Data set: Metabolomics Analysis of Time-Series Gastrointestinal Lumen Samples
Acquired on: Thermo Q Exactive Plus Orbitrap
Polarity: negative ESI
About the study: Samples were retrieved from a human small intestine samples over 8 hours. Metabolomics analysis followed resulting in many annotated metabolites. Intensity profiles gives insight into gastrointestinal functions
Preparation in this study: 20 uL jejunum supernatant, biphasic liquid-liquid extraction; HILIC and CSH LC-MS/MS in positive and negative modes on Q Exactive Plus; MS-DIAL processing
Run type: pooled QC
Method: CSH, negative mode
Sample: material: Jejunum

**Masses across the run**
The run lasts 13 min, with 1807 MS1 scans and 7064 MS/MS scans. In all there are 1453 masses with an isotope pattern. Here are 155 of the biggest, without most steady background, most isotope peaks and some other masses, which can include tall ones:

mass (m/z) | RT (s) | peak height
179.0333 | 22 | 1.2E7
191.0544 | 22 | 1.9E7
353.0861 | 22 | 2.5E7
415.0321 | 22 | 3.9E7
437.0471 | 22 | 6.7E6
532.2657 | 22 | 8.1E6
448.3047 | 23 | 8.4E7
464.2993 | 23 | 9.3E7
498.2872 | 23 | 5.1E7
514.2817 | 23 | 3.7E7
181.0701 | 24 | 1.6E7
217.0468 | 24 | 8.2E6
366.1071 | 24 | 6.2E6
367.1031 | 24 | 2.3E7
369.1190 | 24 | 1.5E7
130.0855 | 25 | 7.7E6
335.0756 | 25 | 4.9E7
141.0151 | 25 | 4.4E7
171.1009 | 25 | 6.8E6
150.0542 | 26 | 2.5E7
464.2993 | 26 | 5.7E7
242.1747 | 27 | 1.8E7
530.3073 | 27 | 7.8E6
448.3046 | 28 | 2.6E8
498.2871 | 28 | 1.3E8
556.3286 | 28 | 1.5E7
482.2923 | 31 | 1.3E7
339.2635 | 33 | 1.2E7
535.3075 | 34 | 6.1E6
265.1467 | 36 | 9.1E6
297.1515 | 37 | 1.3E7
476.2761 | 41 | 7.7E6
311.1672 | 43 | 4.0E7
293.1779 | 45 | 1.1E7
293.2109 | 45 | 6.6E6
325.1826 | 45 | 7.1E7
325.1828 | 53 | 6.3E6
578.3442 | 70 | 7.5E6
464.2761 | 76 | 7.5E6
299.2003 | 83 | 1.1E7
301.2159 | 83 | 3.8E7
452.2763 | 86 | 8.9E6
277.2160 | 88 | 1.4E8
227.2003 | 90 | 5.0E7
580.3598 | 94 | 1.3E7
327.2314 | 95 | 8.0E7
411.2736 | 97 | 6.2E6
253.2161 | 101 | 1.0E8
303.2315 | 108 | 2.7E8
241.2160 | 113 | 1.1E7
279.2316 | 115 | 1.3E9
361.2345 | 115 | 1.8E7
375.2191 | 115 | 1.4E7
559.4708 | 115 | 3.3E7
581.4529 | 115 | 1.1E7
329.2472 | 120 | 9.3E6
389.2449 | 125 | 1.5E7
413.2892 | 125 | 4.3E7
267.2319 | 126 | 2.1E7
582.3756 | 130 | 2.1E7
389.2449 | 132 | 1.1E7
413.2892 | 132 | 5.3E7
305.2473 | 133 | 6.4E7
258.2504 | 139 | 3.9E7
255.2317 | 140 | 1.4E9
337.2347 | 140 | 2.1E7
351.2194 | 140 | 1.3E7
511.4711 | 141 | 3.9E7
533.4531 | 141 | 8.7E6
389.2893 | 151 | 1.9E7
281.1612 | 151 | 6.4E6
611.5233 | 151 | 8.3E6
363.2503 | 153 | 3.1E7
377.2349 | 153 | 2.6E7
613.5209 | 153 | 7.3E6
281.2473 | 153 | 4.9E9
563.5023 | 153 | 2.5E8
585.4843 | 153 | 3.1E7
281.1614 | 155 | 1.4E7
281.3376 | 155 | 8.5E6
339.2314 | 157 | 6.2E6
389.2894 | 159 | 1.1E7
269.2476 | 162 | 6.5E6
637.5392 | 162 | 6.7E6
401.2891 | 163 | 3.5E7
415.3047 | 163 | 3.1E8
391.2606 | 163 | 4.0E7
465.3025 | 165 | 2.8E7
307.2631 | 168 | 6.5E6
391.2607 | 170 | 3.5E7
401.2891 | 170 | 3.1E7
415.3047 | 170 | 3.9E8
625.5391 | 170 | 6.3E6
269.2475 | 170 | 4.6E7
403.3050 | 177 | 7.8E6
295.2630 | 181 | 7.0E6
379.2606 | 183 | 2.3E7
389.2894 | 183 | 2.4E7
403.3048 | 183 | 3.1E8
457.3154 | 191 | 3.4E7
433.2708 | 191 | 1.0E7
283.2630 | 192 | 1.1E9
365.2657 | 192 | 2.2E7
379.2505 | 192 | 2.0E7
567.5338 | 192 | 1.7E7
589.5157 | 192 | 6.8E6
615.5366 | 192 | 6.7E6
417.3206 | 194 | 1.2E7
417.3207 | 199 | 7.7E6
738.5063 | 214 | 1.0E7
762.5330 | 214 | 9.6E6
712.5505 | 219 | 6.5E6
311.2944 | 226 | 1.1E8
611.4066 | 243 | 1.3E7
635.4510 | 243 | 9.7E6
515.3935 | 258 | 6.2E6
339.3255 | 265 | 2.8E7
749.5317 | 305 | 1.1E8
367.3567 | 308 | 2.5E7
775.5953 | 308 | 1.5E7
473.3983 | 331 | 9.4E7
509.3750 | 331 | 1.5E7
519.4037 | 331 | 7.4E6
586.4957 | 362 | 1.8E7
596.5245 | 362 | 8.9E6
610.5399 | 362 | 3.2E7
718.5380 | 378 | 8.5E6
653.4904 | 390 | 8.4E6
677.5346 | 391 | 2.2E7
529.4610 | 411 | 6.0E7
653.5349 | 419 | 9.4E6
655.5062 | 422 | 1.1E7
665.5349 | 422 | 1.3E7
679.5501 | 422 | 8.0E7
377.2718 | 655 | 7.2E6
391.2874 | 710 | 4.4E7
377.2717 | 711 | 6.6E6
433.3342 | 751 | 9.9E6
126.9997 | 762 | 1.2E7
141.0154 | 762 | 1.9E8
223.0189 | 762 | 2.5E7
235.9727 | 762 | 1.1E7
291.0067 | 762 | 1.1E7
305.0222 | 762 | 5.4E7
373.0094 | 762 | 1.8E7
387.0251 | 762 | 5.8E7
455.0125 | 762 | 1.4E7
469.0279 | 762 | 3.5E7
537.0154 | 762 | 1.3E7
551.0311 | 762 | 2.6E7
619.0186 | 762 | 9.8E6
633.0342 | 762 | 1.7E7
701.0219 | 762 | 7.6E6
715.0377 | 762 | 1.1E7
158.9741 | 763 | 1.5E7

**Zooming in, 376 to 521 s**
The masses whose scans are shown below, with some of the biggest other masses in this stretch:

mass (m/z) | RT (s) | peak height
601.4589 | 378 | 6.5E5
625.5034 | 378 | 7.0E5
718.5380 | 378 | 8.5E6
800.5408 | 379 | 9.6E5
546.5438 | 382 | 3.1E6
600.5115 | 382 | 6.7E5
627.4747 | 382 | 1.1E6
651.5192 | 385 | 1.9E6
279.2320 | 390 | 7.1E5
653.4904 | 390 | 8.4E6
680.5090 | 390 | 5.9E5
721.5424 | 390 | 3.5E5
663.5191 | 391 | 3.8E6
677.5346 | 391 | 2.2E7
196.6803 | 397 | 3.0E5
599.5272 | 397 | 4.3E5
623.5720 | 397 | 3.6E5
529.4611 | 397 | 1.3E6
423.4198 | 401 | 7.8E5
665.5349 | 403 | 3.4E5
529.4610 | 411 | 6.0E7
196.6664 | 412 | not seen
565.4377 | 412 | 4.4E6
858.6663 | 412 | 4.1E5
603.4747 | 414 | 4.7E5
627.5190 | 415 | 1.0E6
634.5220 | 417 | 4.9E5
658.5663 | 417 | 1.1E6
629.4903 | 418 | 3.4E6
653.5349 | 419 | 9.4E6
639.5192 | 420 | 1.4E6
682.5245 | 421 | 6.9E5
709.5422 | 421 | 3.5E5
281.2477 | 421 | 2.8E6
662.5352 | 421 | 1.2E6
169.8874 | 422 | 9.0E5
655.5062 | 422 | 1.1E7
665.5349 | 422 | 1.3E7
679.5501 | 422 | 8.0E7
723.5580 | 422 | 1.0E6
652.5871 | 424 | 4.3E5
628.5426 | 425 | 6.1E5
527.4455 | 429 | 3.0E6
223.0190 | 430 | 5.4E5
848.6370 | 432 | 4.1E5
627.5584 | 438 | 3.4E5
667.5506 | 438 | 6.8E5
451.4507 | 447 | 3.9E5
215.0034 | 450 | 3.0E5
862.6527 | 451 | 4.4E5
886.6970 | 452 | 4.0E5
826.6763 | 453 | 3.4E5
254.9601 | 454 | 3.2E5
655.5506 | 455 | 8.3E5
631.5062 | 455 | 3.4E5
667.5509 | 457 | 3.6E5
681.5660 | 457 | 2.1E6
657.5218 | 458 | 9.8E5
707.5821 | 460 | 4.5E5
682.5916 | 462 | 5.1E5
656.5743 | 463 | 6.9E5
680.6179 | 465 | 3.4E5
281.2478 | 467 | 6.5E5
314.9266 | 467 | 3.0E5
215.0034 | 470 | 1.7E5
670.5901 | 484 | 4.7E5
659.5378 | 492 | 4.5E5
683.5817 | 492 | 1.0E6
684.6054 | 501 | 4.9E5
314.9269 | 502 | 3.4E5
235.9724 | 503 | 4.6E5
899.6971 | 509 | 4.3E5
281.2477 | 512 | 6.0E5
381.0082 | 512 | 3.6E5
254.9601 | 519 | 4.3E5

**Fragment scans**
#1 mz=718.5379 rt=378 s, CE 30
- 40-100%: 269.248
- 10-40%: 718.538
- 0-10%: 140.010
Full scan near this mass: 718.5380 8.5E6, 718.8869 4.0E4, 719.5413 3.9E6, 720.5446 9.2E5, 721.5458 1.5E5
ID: phosphatidylethanolamine; PE 17:0_17:0; C39H78NO8P; [M-H]-.
Peaks:
  269.248 = C17H33O2-
  718.538 = C39H77NO8P- precursor

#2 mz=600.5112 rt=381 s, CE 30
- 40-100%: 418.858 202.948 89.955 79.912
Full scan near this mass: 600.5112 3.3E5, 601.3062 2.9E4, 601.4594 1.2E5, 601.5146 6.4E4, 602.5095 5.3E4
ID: Reads as inorganic or metal-containing ion. Estimated probability 0.65.

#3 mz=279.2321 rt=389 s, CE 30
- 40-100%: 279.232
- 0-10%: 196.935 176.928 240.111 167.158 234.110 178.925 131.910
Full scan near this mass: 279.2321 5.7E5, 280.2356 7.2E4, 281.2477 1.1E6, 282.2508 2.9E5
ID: Reads as inorganic or metal-containing ion. Estimated probability 0.80.

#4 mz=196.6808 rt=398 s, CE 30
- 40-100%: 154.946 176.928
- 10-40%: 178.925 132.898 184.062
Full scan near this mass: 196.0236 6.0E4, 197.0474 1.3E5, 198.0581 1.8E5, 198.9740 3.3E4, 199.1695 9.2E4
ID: Reads as inorganic or metal-containing ion. Estimated probability 0.65.

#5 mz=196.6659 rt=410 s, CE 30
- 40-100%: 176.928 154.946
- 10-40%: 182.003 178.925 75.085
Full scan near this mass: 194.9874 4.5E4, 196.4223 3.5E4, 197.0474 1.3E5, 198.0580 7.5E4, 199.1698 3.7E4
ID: Reads as inorganic or metal-containing ion. Estimated probability 0.65.

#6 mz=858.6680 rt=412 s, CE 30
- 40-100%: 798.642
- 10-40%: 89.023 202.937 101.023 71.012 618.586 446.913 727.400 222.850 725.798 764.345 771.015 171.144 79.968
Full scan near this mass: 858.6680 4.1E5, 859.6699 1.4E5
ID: Lipid HexCer 40:1;O3 (C46H89NO9, [M+CH3COO]-); chains and positions are not fixed. Much of the strong signal is not assigned to this ion.

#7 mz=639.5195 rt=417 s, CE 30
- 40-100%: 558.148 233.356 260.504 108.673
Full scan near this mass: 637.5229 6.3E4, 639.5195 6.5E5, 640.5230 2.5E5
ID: Ion formula probably C38H71O7-. This scan alone may not settle the call. Much of the strong signal is not assigned to this ion.

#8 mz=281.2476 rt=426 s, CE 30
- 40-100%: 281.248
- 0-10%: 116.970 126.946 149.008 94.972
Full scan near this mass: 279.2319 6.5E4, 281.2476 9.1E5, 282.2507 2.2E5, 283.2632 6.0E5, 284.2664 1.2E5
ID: Ion formula probably C18H33O2-.

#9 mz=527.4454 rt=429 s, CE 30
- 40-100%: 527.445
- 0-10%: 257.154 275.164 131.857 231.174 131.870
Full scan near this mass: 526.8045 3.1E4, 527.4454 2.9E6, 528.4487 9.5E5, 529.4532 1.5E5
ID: Likely formula C35H60O3 ([M-H]-, ion C35H59O3-). Estimated probability 0.95.
Structure candidates for C35H60O3 [M-H]-, most likely first:
  CCCCCCCCCCCCCCCCCCOC(=O)C=Cc1cc(C(C)(C)C)c(O)c(C(C)(C)C)c1, p=0.45
  CCCCCCCCCCCCCCCCCCOC(=O)C=Cc1cc(C(C)(C)C)cc(C(C)(C)C)c1O, p=0.08
  octadecyl 2-(3,5-ditert-butyl-2-hydroxyphenyl)prop-2-enoate, C=C(C(=O)OCCCCCCCCCCCCCCCCCC)c1cc(C(C)(C)C)cc(C(C)(C)C)c1O, p=0.04
  none of these, p=0.43
Peaks:
  231.174 = C16H23O-
  257.154 = C17H21O2-
  275.164 = C17H23O3-
  527.445 = C35H59O3- precursor

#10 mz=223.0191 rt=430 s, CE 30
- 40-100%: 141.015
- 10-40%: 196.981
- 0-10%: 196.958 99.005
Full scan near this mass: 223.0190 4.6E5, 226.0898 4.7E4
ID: Ranked ion formulas (unconfirmed): C5H7N2O8-, score 0.13.

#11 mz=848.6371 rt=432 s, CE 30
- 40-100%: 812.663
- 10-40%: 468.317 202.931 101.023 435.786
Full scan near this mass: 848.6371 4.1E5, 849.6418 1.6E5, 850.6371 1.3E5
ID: Ion formula probably C46H91NO10P-. Much of the strong signal is not assigned to this ion.

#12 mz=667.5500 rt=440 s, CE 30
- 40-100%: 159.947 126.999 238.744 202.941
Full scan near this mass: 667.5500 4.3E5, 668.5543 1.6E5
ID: Ion formula probably C40H75O7-. Much of the strong signal is not assigned to this ion.

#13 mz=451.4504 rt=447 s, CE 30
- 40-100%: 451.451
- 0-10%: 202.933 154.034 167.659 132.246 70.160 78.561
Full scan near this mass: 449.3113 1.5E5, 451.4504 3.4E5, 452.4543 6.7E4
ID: Ion formula probably C30H59O2-. This scan alone may not settle the call.

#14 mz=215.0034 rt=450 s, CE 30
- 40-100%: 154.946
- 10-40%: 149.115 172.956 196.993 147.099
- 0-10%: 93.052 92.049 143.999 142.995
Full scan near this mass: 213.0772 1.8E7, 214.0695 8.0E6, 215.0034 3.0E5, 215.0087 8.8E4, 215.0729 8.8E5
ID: Ranked ion formulas (unconfirmed): C10H9Cl2O-, score 0.48; C8H8ClN2OS-, score 0.44. The spectrum may be mixed.

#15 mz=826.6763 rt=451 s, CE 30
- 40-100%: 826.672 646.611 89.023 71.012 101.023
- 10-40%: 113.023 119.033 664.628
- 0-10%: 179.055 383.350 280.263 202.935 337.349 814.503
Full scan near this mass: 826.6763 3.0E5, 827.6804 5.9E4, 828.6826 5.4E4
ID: Lipid HexCer 42:1;O3 (C48H93NO9, [M-H]-); chains and positions are not fixed. Estimated probability 0.92.
Peaks:
  101.023 = C4H5O3-
  113.023 = C5H5O3-
  119.033 = C4H7O4-
  179.055 = C6H11O6-
  280.263 = C18H34NO-
  383.350 = C24H47O3-
  646.611 = C42H80NO3-
  826.672 = C48H92NO9- precursor

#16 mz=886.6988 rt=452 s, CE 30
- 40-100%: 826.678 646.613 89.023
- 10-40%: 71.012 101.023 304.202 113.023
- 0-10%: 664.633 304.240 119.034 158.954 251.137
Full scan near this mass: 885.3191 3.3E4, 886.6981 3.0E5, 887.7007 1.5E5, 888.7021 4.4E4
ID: Appears at about the same time as scan 15, and together they fit one molecule, C48H93NO9, as [M-H]- there and [M+CH3COO]- here. The ion is then C50H96NO11-.
Peaks:
  89.023 = C3H5O3-
  101.023 = C4H5O3-
  113.023 = C5H5O3-
  119.034 = C4H7O4-
  304.202 = C19H28O3-•
  646.613 = C42H80NO3-

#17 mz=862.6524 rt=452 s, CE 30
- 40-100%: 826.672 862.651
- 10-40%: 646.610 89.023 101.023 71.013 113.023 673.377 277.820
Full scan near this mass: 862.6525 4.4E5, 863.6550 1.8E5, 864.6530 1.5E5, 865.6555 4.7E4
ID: Appears at about the same time as scan 15, and together they fit one molecule, C48H93NO9, as [M-H]- there and [M+Cl]- here. Probably HexCer 42:1;O3, C48H93NO9, as [M+Cl]-. This scan alone may not settle the call. Estimated probability 0.70.
Peaks:
  71.013 = C3H3O2-
  89.023 = C3H5O3-
  101.023 = C4H5O3-
  113.023 = C5H5O3-
  646.610 = C42H80NO3-
  826.672 = C48H92NO9-
  862.651 = C48H93ClNO9- precursor

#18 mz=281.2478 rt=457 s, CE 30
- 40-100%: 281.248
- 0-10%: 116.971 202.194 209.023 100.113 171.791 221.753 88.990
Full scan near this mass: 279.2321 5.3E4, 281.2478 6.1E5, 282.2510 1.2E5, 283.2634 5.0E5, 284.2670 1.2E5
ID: Ion formula probably C18H33O2-.

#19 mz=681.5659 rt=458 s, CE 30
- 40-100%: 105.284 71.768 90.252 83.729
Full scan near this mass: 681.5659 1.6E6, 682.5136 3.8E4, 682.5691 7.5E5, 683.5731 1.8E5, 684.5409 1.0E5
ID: Ion formula probably C41H77O7-. This scan alone may not settle the call. Much of the strong signal is not assigned to this ion.

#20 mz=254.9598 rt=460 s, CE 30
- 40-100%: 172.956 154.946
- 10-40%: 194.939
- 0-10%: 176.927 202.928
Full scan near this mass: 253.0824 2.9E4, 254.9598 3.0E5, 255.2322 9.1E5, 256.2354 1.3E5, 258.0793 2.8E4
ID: Reads as inorganic or metal-containing ion. Estimated probability 0.80. The spectrum may be mixed.

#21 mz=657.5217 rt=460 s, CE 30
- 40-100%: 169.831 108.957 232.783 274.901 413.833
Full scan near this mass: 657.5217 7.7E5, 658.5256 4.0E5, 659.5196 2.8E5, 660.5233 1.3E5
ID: Comes out with scan 19, and the two masses fit one molecule, C39H74O5, as [M+CH3COO]- there and [M+Cl]- here. Going by this scan only: Reads as inorganic or metal-containing ion. Estimated probability 0.65.

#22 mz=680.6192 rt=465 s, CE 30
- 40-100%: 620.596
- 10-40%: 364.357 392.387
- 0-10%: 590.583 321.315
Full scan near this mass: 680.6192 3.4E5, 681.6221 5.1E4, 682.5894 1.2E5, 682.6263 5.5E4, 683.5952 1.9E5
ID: Composition C42H82NO5-; not identified further. Estimated probability 1.00.
Peaks:
  321.315 = C22H41O-
  364.357 = C24H46NO-
  392.387 = C26H50NO-
  590.583 = C39H76NO2-
  620.596 = C40H78NO3-

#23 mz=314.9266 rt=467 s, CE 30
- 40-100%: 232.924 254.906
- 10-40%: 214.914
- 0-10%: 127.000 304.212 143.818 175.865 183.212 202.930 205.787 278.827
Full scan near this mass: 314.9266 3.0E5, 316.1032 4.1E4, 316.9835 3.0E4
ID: Reads as inorganic or metal-containing ion. Estimated probability 0.80.

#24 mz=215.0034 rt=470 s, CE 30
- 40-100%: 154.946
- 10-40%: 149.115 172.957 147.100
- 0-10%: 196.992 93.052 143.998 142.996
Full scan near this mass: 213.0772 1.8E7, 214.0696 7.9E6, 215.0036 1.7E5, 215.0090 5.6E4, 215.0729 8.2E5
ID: Ranked ion formulas (unconfirmed): C8H8ClN2OS-, score 0.36; C10H9Cl2O-, score 0.24; C9H9ClO2P-, score 0.08. The spectrum may be mixed.

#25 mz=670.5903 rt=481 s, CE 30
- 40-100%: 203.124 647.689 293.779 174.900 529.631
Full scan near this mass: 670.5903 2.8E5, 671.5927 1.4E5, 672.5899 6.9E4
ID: Reads as inorganic or metal-containing ion. Estimated probability 0.65.

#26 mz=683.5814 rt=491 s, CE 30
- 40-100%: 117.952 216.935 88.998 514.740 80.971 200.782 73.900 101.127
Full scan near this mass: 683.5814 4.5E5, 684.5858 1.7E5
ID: Ion formula probably C41H79O7-. Much of the strong signal is not assigned to this ion.

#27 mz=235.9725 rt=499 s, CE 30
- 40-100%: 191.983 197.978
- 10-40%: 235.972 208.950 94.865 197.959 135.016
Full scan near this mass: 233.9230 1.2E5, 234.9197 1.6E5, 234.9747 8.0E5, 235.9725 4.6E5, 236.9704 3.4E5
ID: Reads as inorganic or metal-containing ion. Estimated probability 0.65.

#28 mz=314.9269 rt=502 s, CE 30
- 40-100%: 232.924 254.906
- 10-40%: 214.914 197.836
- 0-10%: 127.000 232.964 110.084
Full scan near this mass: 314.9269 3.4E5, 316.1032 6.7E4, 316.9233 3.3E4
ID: Reads as inorganic or metal-containing ion. Estimated probability 0.80.

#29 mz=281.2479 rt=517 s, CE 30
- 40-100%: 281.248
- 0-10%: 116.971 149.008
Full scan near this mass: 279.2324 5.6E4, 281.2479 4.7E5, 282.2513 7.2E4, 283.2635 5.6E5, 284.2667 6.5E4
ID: Composition C18H33O2-; not identified further. This scan alone may not settle the call.

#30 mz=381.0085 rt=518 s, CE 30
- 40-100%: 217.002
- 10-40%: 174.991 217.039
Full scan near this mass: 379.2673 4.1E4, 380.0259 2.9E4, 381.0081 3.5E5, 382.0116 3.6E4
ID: Ranked ion formulas (unconfirmed): C10H14N4O6PS2-, score 0.14.

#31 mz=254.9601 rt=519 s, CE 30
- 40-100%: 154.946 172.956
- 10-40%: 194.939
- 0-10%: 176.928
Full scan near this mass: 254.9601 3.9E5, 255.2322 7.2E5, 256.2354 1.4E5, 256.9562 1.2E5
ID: Reads as inorganic or metal-containing ion. Estimated probability 0.80. The spectrum may be mixed.

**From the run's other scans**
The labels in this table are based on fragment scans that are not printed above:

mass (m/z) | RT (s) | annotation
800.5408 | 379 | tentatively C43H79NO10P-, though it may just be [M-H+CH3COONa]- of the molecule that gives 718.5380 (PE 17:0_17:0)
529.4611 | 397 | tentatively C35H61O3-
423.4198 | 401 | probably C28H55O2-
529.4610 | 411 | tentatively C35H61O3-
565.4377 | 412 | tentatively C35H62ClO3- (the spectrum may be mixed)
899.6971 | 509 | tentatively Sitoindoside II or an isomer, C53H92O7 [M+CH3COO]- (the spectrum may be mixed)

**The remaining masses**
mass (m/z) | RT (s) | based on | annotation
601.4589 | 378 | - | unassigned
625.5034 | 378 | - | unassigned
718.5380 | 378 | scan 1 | PE 17:0_17:0, C39H78NO8P [M-H]-
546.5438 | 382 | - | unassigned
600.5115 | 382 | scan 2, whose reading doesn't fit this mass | unassigned
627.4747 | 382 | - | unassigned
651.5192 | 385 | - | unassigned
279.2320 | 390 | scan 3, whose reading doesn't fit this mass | unassigned
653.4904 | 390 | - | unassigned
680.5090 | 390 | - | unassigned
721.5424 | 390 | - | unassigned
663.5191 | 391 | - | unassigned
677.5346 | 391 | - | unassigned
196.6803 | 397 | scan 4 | probably an inorganic or metal-containing ion
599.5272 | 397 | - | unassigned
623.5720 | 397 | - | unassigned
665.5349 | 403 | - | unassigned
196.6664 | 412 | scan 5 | probably an inorganic or metal-containing ion (not in the survey scan, so doubtful)
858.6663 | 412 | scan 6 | likely HexCer 40:1;O3, C46H89NO9 [M+CH3COO]- (the spectrum may be mixed)
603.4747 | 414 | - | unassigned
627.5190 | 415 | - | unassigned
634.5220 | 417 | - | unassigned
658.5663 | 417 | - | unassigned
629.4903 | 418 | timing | probably [M+Cl]- of the molecule that gives 639.5192 (tentatively C37H70O5)
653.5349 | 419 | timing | probably [M+CH3COO]- of the molecule that gives 639.5192 (tentatively C37H70O5)
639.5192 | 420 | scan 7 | tentatively C38H71O7- (the spectrum may be mixed), which with 653.5349 and 629.4903 fits [M+HCOO]- of C37H70O5
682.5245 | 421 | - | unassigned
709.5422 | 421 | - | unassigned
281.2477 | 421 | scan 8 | tentatively C18H33O2-
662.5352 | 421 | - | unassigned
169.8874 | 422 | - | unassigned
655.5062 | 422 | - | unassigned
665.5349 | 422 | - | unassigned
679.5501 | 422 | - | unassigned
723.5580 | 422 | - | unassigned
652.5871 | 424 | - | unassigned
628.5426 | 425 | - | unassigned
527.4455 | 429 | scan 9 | probably C35H60O3 [M-H]-
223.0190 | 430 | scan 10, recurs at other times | unassigned (perhaps background, or a peak's tail)
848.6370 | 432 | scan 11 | tentatively C46H91NO10P- (the spectrum may be mixed)
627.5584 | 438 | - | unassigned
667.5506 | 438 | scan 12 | tentatively C40H75O7- (the spectrum may be mixed)
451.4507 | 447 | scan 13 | tentatively C30H59O2-
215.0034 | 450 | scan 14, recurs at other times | unassigned (perhaps background, or a peak's tail)
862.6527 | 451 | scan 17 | likely HexCer 42:1;O3, C48H93NO9 [M+Cl]-
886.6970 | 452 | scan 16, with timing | probably [M+CH3COO]- of the molecule that gives 862.6527 (likely HexCer 42:1;O3)
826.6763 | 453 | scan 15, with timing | probably [M-H]- of the molecule that gives 862.6527 (likely HexCer 42:1;O3)
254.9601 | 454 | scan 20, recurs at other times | probably an inorganic or metal-containing ion (perhaps background, or a peak's tail)
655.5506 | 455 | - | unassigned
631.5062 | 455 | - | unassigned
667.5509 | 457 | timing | probably [M+HCOO]- of the molecule that gives 681.5660 (tentatively C39H74O5)
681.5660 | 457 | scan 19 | tentatively C41H77O7- (the spectrum may be mixed), which with 667.5509 and 657.5218 fits [M+CH3COO]- of C39H74O5
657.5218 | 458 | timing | probably [M+Cl]- of the molecule that gives 681.5660 (tentatively C39H74O5)
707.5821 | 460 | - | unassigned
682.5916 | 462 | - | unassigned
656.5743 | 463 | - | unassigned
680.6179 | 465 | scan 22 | C42H82NO5-
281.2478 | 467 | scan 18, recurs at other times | tentatively C18H33O2- (perhaps background, or a peak's tail)
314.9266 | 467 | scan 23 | probably an inorganic or metal-containing ion
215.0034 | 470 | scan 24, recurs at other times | unassigned (perhaps background, or a peak's tail)
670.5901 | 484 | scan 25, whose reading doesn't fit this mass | unassigned
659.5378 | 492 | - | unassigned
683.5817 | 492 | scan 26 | tentatively C41H79O7- (the spectrum may be mixed)
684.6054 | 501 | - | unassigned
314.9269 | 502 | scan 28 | probably an inorganic or metal-containing ion
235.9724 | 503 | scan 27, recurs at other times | probably an inorganic or metal-containing ion (perhaps background, or a peak's tail)
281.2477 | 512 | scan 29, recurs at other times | probably C18H33O2- (perhaps background, or a peak's tail)
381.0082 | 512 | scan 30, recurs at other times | unassigned (perhaps background, or a peak's tail)
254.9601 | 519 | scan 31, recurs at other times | probably an inorganic or metal-containing ion (perhaps background, or a peak's tail)

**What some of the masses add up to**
- At 420 s, 3 masses probably come from one molecule, C37H70O5: 639.5192 [M+HCOO]-, 653.5349 [M+CH3COO]- and 629.4903 [M+Cl]-.
- At 451 s, 3 masses probably come from one molecule, likely HexCer 42:1;O3 (C48H93NO9): 862.6527 [M+Cl]-, 826.6763 [M-H]- and 886.6970 [M+CH3COO]-.
- At 457 s, 3 masses probably come from one molecule, C39H74O5: 681.5660 [M+CH3COO]-, 667.5509 [M+HCOO]- and 657.5218 [M+Cl]-.